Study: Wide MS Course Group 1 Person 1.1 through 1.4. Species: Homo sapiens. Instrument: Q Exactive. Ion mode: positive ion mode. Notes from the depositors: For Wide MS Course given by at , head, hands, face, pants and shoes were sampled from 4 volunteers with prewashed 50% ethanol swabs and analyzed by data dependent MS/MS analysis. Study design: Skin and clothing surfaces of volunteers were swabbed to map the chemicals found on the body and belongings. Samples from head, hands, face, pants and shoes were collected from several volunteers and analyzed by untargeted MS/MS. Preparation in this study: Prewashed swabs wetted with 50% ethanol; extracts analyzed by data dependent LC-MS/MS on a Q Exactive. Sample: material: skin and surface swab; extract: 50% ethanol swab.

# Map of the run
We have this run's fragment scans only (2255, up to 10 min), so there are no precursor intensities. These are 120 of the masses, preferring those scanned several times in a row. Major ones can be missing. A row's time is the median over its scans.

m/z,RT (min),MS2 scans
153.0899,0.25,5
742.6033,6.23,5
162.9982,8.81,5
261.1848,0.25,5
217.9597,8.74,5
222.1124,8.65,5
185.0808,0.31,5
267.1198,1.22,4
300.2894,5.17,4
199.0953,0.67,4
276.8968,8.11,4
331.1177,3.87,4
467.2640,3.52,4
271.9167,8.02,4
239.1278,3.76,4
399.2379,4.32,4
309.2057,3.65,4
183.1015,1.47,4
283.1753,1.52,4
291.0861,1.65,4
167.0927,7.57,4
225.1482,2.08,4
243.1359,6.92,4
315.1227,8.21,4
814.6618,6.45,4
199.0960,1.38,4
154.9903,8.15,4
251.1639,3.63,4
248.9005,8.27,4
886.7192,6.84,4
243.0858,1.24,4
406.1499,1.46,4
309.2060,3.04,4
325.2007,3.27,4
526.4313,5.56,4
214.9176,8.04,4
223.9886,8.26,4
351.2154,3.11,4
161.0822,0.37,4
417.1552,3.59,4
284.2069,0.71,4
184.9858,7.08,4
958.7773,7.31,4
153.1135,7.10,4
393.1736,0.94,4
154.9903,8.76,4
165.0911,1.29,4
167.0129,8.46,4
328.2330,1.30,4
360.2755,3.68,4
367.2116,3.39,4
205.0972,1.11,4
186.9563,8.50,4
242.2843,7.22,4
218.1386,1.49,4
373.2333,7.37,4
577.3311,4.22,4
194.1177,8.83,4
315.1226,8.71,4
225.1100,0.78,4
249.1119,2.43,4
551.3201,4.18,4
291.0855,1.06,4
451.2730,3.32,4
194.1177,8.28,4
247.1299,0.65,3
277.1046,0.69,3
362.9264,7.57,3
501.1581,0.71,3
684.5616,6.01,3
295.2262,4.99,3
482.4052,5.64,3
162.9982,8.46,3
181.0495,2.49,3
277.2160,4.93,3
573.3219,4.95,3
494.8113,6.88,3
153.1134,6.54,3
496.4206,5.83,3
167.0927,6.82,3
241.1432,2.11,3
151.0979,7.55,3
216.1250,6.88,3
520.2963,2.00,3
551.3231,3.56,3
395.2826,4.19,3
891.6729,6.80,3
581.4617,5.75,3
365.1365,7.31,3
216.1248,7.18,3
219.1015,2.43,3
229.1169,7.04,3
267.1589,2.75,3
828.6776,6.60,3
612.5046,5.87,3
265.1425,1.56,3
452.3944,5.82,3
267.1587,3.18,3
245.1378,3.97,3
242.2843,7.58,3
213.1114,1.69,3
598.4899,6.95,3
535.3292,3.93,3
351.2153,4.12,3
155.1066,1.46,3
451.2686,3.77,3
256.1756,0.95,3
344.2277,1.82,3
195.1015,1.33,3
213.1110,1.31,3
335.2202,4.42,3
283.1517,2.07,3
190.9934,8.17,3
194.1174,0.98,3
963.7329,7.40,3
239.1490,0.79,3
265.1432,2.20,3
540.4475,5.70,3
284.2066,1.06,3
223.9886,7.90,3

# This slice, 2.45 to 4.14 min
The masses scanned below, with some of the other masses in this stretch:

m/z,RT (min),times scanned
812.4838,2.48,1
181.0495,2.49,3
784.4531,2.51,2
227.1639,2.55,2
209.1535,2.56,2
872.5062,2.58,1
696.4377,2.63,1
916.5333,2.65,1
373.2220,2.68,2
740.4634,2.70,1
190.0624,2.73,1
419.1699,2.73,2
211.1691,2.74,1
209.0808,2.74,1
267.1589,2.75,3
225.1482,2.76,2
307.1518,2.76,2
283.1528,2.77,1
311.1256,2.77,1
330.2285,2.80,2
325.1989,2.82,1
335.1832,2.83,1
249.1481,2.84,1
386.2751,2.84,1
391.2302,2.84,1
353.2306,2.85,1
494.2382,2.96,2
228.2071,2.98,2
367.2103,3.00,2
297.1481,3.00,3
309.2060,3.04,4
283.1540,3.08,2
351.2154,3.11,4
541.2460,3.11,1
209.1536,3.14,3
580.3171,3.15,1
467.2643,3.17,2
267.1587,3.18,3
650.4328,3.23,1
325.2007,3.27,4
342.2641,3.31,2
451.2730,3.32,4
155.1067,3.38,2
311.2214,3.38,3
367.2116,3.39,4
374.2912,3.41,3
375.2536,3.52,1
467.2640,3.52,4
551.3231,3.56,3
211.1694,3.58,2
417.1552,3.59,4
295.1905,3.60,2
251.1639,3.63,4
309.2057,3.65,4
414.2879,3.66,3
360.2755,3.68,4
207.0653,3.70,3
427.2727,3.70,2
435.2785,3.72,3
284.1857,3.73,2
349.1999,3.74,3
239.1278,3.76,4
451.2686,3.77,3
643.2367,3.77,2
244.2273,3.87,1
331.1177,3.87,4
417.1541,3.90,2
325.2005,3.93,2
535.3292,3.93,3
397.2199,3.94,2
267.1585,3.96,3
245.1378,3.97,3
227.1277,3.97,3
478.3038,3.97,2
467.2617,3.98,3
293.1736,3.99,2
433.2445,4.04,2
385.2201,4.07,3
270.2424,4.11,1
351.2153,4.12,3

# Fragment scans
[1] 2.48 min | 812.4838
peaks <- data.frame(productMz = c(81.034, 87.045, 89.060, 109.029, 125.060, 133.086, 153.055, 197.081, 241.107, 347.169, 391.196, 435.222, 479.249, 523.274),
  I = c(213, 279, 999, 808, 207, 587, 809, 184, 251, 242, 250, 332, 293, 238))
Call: Low-mass fragments fit 133.086 C6H13O3+, 125.060 C7H9O2+, 109.029 C6H5O2+, 89.060 C4H9O2+, 87.045 C4H7O2+, 81.034 C5H5O+. Possible markers: 133.086 (polyethylene glycol unit), 89.060 (polyethylene glycol unit). Formula: undetermined. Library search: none.

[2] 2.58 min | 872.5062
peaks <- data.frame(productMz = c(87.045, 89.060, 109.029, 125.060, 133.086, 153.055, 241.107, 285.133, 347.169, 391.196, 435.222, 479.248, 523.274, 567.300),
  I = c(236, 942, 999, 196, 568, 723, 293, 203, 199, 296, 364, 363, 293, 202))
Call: Low-mass fragments fit 133.086 C6H13O3+, 125.060 C7H9O2+, 109.029 C6H5O2+, 89.060 C4H9O2+, 87.045 C4H7O2+. Possible markers: 133.086 (polyethylene glycol unit), 89.060 (polyethylene glycol unit). Formula: undetermined. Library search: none.

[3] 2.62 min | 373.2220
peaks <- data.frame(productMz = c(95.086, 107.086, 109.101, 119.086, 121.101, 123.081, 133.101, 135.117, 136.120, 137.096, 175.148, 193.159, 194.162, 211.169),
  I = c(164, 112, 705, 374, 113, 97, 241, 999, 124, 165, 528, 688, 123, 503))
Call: Ion C19H33O7+, likely [M+H]+ of C19H32O7; structure open. (p = 0.98).
Peaks:
95.086: C7H11+
107.086: C8H11+
109.101: C8H13+
119.086: C9H11+
121.101: C9H13+
123.081: C8H11O+
133.101: C10H13+
135.117: C10H15+
137.096: C9H13O+
175.148: C13H19+
193.159: C13H21O+
211.169: C13H23O2+
Candidates for C19H32O7 [M+H]+, with the chance of each:
12% CC1=CC(=O)CC(C)(C)C1CCC(C)OC1OC(CO)C(O)C(O)C1O
88% other

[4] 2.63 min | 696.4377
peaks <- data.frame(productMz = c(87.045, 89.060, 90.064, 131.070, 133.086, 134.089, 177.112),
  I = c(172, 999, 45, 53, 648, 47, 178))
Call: Likely HO-PEG15-OH, OCCOCCOCCOCCOCCOCCOCCOCCOCCOCCOCCOCCOCCOCCOCCO (C30H62O16, [M+NH4]+). (p = 0.89). Likely class: Organooxygen compounds.
Peaks:
87.045: C4H7O2+
89.060: C4H9O2+ from *CCOCCO
131.070: C6H11O3+
133.086: C6H13O3+ from *CCOCCOCCO
177.112: C8H17O4+ from *CCOCCOCCOCCO
Candidates for C30H62O16 [M+NH4]+, with the chance of each:
89% HO-PEG15-OH, OCCOCCOCCOCCOCCOCCOCCOCCOCCOCCOCCOCCOCCOCCOCCO
11% other

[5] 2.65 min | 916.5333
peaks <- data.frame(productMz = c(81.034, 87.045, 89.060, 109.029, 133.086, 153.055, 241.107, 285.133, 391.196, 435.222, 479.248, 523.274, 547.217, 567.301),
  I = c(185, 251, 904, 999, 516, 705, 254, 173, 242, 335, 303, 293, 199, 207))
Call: Low-mass fragments fit 133.086 C6H13O3+, 109.029 C6H5O2+, 89.060 C4H9O2+, 87.045 C4H7O2+, 81.034 C5H5O+. Possible markers: 133.086 (polyethylene glycol unit), 89.060 (polyethylene glycol unit). Formula: undetermined. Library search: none.

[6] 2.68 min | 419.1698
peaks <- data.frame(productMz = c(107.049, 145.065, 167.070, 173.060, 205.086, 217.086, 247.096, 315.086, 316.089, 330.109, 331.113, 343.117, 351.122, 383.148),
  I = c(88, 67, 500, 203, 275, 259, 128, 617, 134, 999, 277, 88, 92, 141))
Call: [M+H]+ of C22H26O8; probably syringaresinol, COc1cc(C2OCC3C(c4cc(OC)c(O)c(OC)c4)OCC23)cc(OC)c1O or a near isomer. (p = 0.80).
Peaks:
107.049: C7H7O+
145.065: C10H9O+
167.070: C9H11O3+
173.060: C11H9O2+
205.086: C12H13O3+
217.086: C13H13O3+
247.096: C14H15O4+
315.086: C17H15O6+
330.109: C18H18O6+•
343.117: C19H19O6+ (C3H8O2 lost)
351.122: C21H19O5+
383.148: C22H23O6+ (2 H2O lost)
Candidates for C22H26O8 [M+H]+, with the chance of each:
43% syringaresinol, COc1cc(C2OCC3C(c4cc(OC)c(O)c(OC)c4)OCC23)cc(OC)c1O
57% other

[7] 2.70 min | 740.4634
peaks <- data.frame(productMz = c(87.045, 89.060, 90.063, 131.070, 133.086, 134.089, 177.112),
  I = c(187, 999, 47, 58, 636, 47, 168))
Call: Likely HO-PEG16-OH, OCCOCCOCCOCCOCCOCCOCCOCCOCCOCCOCCOCCOCCOCCOCCOCCO (C32H66O17, [M+NH4]+). (p = 0.84). Likely class: Organooxygen compounds.
Peaks:
87.045: C4H7O2+
89.060: C4H9O2+ from *CCOCCO
131.070: C6H11O3+
133.086: C6H13O3+ from *CCOCCOCCO
177.112: C8H17O4+ from *CCOCCOCCOCCO
Candidates for C32H66O17 [M+NH4]+, with the chance of each:
84% HO-PEG16-OH, OCCOCCOCCOCCOCCOCCOCCOCCOCCOCCOCCOCCOCCOCCOCCOCCO
16% other

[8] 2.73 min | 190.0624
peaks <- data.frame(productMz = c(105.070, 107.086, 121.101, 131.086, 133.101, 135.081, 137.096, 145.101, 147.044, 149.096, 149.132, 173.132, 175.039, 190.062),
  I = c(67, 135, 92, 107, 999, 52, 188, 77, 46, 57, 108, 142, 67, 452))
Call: Low-mass fragments fit 107.086 C8H11+. Formula: undetermined. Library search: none.

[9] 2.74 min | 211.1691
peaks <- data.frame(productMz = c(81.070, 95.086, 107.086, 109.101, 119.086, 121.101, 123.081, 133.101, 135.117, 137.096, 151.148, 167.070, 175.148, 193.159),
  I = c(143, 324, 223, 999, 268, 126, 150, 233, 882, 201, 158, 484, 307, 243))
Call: Ion C13H23O2+, likely [M+H]+ of C13H22O2; structure open. (p = 0.82).
Peaks:
81.070: C6H9+
95.086: C7H11+
107.086: C8H11+
109.101: C8H13+
121.101: C9H13+ (C4H10O2 lost)
123.081: C8H11O+ (C5H12O lost)
133.101: C10H13+
135.117: C10H15+ (C3H8O2 lost)
137.096: C9H13O+ (C4H10O lost)
151.148: C11H19+ (C2H4O2 lost)
175.148: C13H19+ (2 H2O lost)
193.159: C13H21O+ (H2O lost)

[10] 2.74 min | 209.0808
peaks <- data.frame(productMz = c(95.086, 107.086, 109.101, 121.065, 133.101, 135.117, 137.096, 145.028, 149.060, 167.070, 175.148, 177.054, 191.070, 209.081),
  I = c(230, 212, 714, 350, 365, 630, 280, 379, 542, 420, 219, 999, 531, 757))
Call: Tentatively Sinapaldehyde, COc1cc(C=CC=O)cc(OC)c1O (C11H12O4, [M+H]+). (p = 0.53).
Peaks:
95.086: C7H11+
107.086: C8H11+
109.101: C8H13+ (C3O4 lost)
121.065: C8H9O+ (C3H4O3 lost)
137.096: C9H13O+ (C2O3 lost)
145.028: C9H5O2+
149.060: C9H9O2+ (C2H4O2 lost)
167.070: C9H11O3+ (C2H2O lost)
177.054: C10H9O3+ (CH4O lost)
191.070: C11H11O3+ (H2O lost)
209.081: C11H13O4+ (precursor)
Candidates for C11H12O4 [M+H]+, with the chance of each:
53% Sinapaldehyde, COc1cc(C=CC=O)cc(OC)c1O
47% other

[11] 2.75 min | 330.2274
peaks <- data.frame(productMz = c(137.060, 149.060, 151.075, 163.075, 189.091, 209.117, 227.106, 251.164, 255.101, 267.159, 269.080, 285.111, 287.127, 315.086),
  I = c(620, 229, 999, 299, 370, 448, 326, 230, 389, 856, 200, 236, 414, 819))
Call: Ion C17H32NO5+, likely [M+NH4]+ of C17H28O5; structure open.

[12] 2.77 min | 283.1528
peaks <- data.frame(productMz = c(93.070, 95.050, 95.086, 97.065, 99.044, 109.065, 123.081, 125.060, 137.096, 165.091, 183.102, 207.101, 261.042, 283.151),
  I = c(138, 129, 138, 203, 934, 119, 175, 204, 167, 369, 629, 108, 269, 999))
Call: Precursor loses C6H10O4 to 137.096. Ranked ion formulas (unconfirmed): C15H23O5+ 0.82. If C15H23O5+: fragments: 207.101 C12H15O3+, 183.102 C10H15O3+, 165.091 C10H13O2+, 137.096 C9H13O+, 125.060 C7H9O2+, 123.081 C8H11O+, 109.065 C7H9O+, 99.044 C5H7O2+, 97.065 C6H9O+, 95.086 C7H11+, 95.050 C6H7O+, 93.070 C7H9+. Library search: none.

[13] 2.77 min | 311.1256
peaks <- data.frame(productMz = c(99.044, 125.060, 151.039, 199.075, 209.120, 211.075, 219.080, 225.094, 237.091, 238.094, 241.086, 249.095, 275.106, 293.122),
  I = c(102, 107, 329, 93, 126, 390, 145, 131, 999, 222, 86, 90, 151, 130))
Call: Precursor loses 2 H2O to 275.106. Low-mass fragments fit 125.060 C7H9O2+, 99.044 C5H7O2+. Formula: undetermined. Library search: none.

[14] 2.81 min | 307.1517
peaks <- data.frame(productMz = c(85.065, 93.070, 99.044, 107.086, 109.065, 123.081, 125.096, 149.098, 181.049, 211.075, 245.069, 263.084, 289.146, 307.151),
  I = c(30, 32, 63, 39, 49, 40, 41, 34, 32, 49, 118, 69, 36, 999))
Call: Ion C15H24NaO5+, likely [M+Na]+ of C15H24O5; structure open. (p = 0.75).
Peaks:
85.065: C5H9O+
93.070: C7H9+
99.044: C5H7O2+
107.086: C8H11+
109.065: C7H9O+
123.081: C8H11O+
125.096: C8H13O+
181.049: C9H9O4+
307.151: C15H24NaO5+ (precursor)

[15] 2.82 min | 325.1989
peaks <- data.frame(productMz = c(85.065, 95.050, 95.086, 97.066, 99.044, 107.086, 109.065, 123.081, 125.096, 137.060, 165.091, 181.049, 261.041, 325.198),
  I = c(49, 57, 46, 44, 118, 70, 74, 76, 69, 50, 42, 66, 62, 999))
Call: Low-mass fragments fit 125.096 C8H13O+, 123.081 C8H11O+, 109.065 C7H9O+, 107.086 C8H11+, 99.044 C5H7O2+, 95.086 C7H11+, 95.050 C6H7O+, 85.065 C5H9O+. Formula: undetermined. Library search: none.

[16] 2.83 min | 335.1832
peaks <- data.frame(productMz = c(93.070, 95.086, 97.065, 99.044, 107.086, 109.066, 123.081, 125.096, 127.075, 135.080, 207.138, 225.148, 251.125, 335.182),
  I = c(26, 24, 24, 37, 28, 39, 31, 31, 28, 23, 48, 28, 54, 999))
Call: Appears at about the same time as scan 11, and together they fit one molecule, C17H28O5, as [M+NH4]+ there and [M+Na]+ here. So this ion is probably C17H28NaO5+.

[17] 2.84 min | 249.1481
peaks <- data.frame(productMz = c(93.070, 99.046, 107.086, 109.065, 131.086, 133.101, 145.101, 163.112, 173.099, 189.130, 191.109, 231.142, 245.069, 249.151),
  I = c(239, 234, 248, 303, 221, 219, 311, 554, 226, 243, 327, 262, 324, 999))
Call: Low-mass fragments fit 145.101 C11H13+, 133.101 C10H13+, 131.086 C10H11+, 109.065 C7H9O+, 107.086 C8H11+, 93.070 C7H9+. Formula: undetermined. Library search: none.

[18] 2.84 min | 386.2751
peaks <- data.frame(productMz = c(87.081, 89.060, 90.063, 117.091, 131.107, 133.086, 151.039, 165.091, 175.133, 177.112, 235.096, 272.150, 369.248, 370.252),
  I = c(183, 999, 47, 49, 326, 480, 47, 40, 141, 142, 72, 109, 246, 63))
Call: Tentatively CCCOCCOCCOCCOCCOCCOCCOCCO (C17H36O8, [M+NH4]+). (p = 0.61). Likely class: Organooxygen compounds.
Peaks:
87.081: C5H11O+
89.060: C4H9O2+
117.091: C6H13O2+
131.107: C7H15O2+
133.086: C6H13O3+
151.039: C8H7O3+
165.091: C10H13O2+
175.133: C9H19O3+
177.112: C8H17O4+
369.248: C17H37O8+ (NH3 lost)
Candidates for C17H36O8 [M+NH4]+, with the chance of each:
61% CCCOCCOCCOCCOCCOCCOCCOCCO
6% CC(C)OCCOCCOCCOCCOCCOCCOCCO
33% other

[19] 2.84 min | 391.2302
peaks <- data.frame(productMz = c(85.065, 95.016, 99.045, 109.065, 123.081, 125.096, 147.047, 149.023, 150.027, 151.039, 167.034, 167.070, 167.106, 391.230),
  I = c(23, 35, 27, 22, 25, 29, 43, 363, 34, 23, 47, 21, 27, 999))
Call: Elutes with scan 18, and together they fit one molecule, C17H36O8, as [M+NH4]+ there and [M+Na]+ here. That would make the ion C17H36NaO8+.

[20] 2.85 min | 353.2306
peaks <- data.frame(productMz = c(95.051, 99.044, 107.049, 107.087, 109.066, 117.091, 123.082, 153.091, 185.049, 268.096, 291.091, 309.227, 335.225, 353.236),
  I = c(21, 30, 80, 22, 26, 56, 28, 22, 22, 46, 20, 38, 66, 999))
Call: Low-mass fragments fit 117.091 C6H13O2+, 107.049 C7H7O+, 99.044 C5H7O2+. Formula: undetermined. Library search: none.

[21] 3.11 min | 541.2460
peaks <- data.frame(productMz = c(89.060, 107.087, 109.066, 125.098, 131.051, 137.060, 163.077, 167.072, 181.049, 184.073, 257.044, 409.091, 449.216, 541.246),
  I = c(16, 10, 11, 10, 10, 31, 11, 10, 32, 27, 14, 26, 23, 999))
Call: Low-mass fragments fit 89.060 C4H9O2+. Possible markers: 89.060 (polyethylene glycol unit). Formula: undetermined. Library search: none.

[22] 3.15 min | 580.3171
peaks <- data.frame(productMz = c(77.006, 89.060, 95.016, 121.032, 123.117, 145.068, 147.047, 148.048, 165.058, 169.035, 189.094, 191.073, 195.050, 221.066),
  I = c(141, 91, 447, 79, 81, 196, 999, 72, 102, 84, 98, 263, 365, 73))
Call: Low-mass fragments fit 123.117 C9H15+, 89.060 C4H9O2+. Formula: undetermined. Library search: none.

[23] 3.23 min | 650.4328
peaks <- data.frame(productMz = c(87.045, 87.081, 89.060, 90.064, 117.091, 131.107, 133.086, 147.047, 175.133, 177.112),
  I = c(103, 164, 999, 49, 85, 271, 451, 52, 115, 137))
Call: Ion C29H64NO14+, likely [M+NH4]+ of C29H60O14; structure open. (p = 0.73). Likely class: Organooxygen compounds.
Peaks:
87.045: C4H7O2+
87.081: C5H11O+
89.060: C4H9O2+
117.091: C6H13O2+
131.107: C7H15O2+
133.086: C6H13O3+
175.133: C9H19O3+
177.112: C8H17O4+
Candidates for C29H60O14 [M+NH4]+, with the chance of each:
9% CCCOCCOCCOCCOCCOCCOCCOCCOCCOCCOCCOCCOCCOCCO (in silico)
6% CC(C)OCCOCCOCCOCCOCCOCCOCCOCCOCCOCCOCCOCCOCCO (in silico)
85% other

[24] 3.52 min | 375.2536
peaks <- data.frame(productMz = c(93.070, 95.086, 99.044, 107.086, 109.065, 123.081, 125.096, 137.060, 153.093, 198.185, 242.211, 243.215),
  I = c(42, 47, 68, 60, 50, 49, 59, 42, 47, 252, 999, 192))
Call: Low-mass fragments fit 125.096 C8H13O+, 107.086 C8H11+, 99.044 C5H7O2+. Formula: undetermined. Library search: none.

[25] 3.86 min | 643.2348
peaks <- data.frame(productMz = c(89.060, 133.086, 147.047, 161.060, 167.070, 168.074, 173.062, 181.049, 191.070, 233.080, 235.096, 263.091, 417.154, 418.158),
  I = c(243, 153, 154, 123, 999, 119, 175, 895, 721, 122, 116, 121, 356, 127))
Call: Ion C33H39O13+, likely [M+H]+ of C33H38O13; structure open. (p = 0.88). Likely class: Furanoid lignans.
Peaks:
89.060: C4H9O2+
133.086: C6H13O3+
161.060: C10H9O2+
167.070: C9H11O3+
181.049: C9H9O4+
191.070: C11H11O3+
233.080: C13H13O4+
235.096: C13H15O4+
263.091: C14H15O5+
417.154: C22H25O8+

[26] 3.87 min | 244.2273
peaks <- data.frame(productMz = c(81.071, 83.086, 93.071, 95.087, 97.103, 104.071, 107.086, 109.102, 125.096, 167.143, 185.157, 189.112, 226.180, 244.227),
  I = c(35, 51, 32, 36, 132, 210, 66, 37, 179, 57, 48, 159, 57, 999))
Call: The ion is C14H30NO2+. A better scan would help confirm this. (p = 0.96).
Peaks:
81.071: C6H9+
83.086: C6H11+
104.071: C4H10NO2+
107.086: C8H11+
109.102: C8H13+
125.096: C8H13O+
167.143: C11H19O+
244.227: C14H30NO2+ (precursor)

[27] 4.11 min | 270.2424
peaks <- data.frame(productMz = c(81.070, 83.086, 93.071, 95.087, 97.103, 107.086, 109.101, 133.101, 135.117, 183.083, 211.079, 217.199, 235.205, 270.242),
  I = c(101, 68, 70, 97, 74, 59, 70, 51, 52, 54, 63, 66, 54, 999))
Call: Tentative composition C16H32NO2+. This ion alone may not settle the call.

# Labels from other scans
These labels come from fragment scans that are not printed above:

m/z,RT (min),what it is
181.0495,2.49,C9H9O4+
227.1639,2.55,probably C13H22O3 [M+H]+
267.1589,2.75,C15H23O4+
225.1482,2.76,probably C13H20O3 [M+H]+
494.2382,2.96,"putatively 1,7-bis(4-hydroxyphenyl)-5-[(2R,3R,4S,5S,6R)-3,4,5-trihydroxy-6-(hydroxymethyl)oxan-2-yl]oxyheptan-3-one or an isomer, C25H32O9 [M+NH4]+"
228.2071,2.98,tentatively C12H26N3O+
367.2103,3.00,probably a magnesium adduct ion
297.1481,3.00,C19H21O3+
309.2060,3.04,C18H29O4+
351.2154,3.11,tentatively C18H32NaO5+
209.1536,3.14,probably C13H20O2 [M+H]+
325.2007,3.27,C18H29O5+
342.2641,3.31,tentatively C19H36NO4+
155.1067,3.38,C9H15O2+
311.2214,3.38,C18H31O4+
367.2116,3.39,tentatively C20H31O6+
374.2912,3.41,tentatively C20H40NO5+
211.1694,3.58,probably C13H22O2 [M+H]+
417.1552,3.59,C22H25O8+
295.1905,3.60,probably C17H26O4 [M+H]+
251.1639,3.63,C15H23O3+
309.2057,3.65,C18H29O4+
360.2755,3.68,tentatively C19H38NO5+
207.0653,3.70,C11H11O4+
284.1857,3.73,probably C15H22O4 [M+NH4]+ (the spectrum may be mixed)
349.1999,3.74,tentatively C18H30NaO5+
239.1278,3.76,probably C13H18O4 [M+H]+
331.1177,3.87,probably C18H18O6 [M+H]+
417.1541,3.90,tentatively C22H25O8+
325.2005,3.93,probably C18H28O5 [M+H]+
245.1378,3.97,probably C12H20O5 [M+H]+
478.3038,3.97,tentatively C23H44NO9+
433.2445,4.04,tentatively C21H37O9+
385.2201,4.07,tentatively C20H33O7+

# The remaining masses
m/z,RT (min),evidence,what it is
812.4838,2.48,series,"likely a PEG-type polymer or detergent, in a series 44.026 Da apart in neutral mass"
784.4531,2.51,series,"likely a PEG-type polymer or detergent, in a series 44.026 Da apart in neutral mass"
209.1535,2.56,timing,probably [M+H-H2O]+ of the molecule that gives 227.1639 (C13H22O3)
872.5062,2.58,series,"likely a PEG-type polymer or detergent, in a series 44.026 Da apart in neutral mass"
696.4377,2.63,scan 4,"likely HO-PEG15-OH, C30H62O16 [M+NH4]+, usually a lab contaminant"
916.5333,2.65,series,"likely a PEG-type polymer or detergent, in a series 44.026 Da apart in neutral mass"
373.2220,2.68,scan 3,probably C19H32O7 [M+H]+
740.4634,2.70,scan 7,"likely HO-PEG16-OH, C32H66O17 [M+NH4]+, usually a lab contaminant"
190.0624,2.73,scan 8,unknown
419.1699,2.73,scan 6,"likely syringaresinol or an isomer, C22H26O8 [M+H]+"
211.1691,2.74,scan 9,probably C13H22O2 [M+H]+
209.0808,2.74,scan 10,"tentatively Sinapaldehyde, C11H12O4 [M+H]+"
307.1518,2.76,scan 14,probably C15H24O5 [M+Na]+
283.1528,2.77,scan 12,unknown
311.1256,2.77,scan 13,unknown
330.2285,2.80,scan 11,probably C17H28O5 [M+NH4]+
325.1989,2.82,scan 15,unknown
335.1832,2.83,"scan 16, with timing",probably [M+Na]+ of the molecule that gives 330.2285 (C17H28O5)
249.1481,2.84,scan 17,unknown
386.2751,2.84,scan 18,"tentatively CCCOCCOCCOCCOCCOCCOCCOCCO, C17H36O8 [M+NH4]+, usually a lab contaminant"
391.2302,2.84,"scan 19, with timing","probably [M+Na]+ of the molecule that gives 386.2751 (tentatively CCCOCCOCCOCCOCCOCCOCCOCCO), usually a lab contaminant"
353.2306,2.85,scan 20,unknown
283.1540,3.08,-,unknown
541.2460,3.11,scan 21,unknown
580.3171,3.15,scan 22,unknown
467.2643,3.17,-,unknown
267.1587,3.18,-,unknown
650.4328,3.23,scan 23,"probably C29H60O14 [M+NH4]+, in a PEG-type series, so probably a contaminant"
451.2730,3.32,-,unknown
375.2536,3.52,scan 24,unknown
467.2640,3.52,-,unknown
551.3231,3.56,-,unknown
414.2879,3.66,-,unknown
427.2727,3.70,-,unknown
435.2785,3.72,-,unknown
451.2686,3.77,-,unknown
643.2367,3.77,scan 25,probably C33H38O13 [M+H]+
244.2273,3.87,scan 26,probably C14H30NO2+
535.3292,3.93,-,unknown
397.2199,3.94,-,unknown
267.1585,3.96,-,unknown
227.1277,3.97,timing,probably [M+H-H2O]+ of the molecule that gives 245.1378 (C12H20O5)
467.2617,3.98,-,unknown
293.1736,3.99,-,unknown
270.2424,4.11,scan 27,tentatively C16H32NO2+
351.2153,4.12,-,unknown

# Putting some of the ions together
- At 2.55 min, 2 masses probably come from one molecule, C13H22O3: 227.1639 [M+H]+ and 209.1535 [M+H-H2O]+.
- At 2.80 min, 2 masses probably come from one molecule, C17H28O5: 330.2285 [M+NH4]+ and 335.1832 [M+Na]+.
- At 2.84 min, 2 masses probably come from one molecule, tentatively CCCOCCOCCOCCOCCOCCOCCOCCO (C17H36O8), usually a lab contaminant: 386.2751 [M+NH4]+ and 391.2302 [M+Na]+.
- At 3.97 min, 2 masses probably come from one molecule, C12H20O5: 245.1378 [M+H]+ and 227.1277 [M+H-H2O]+.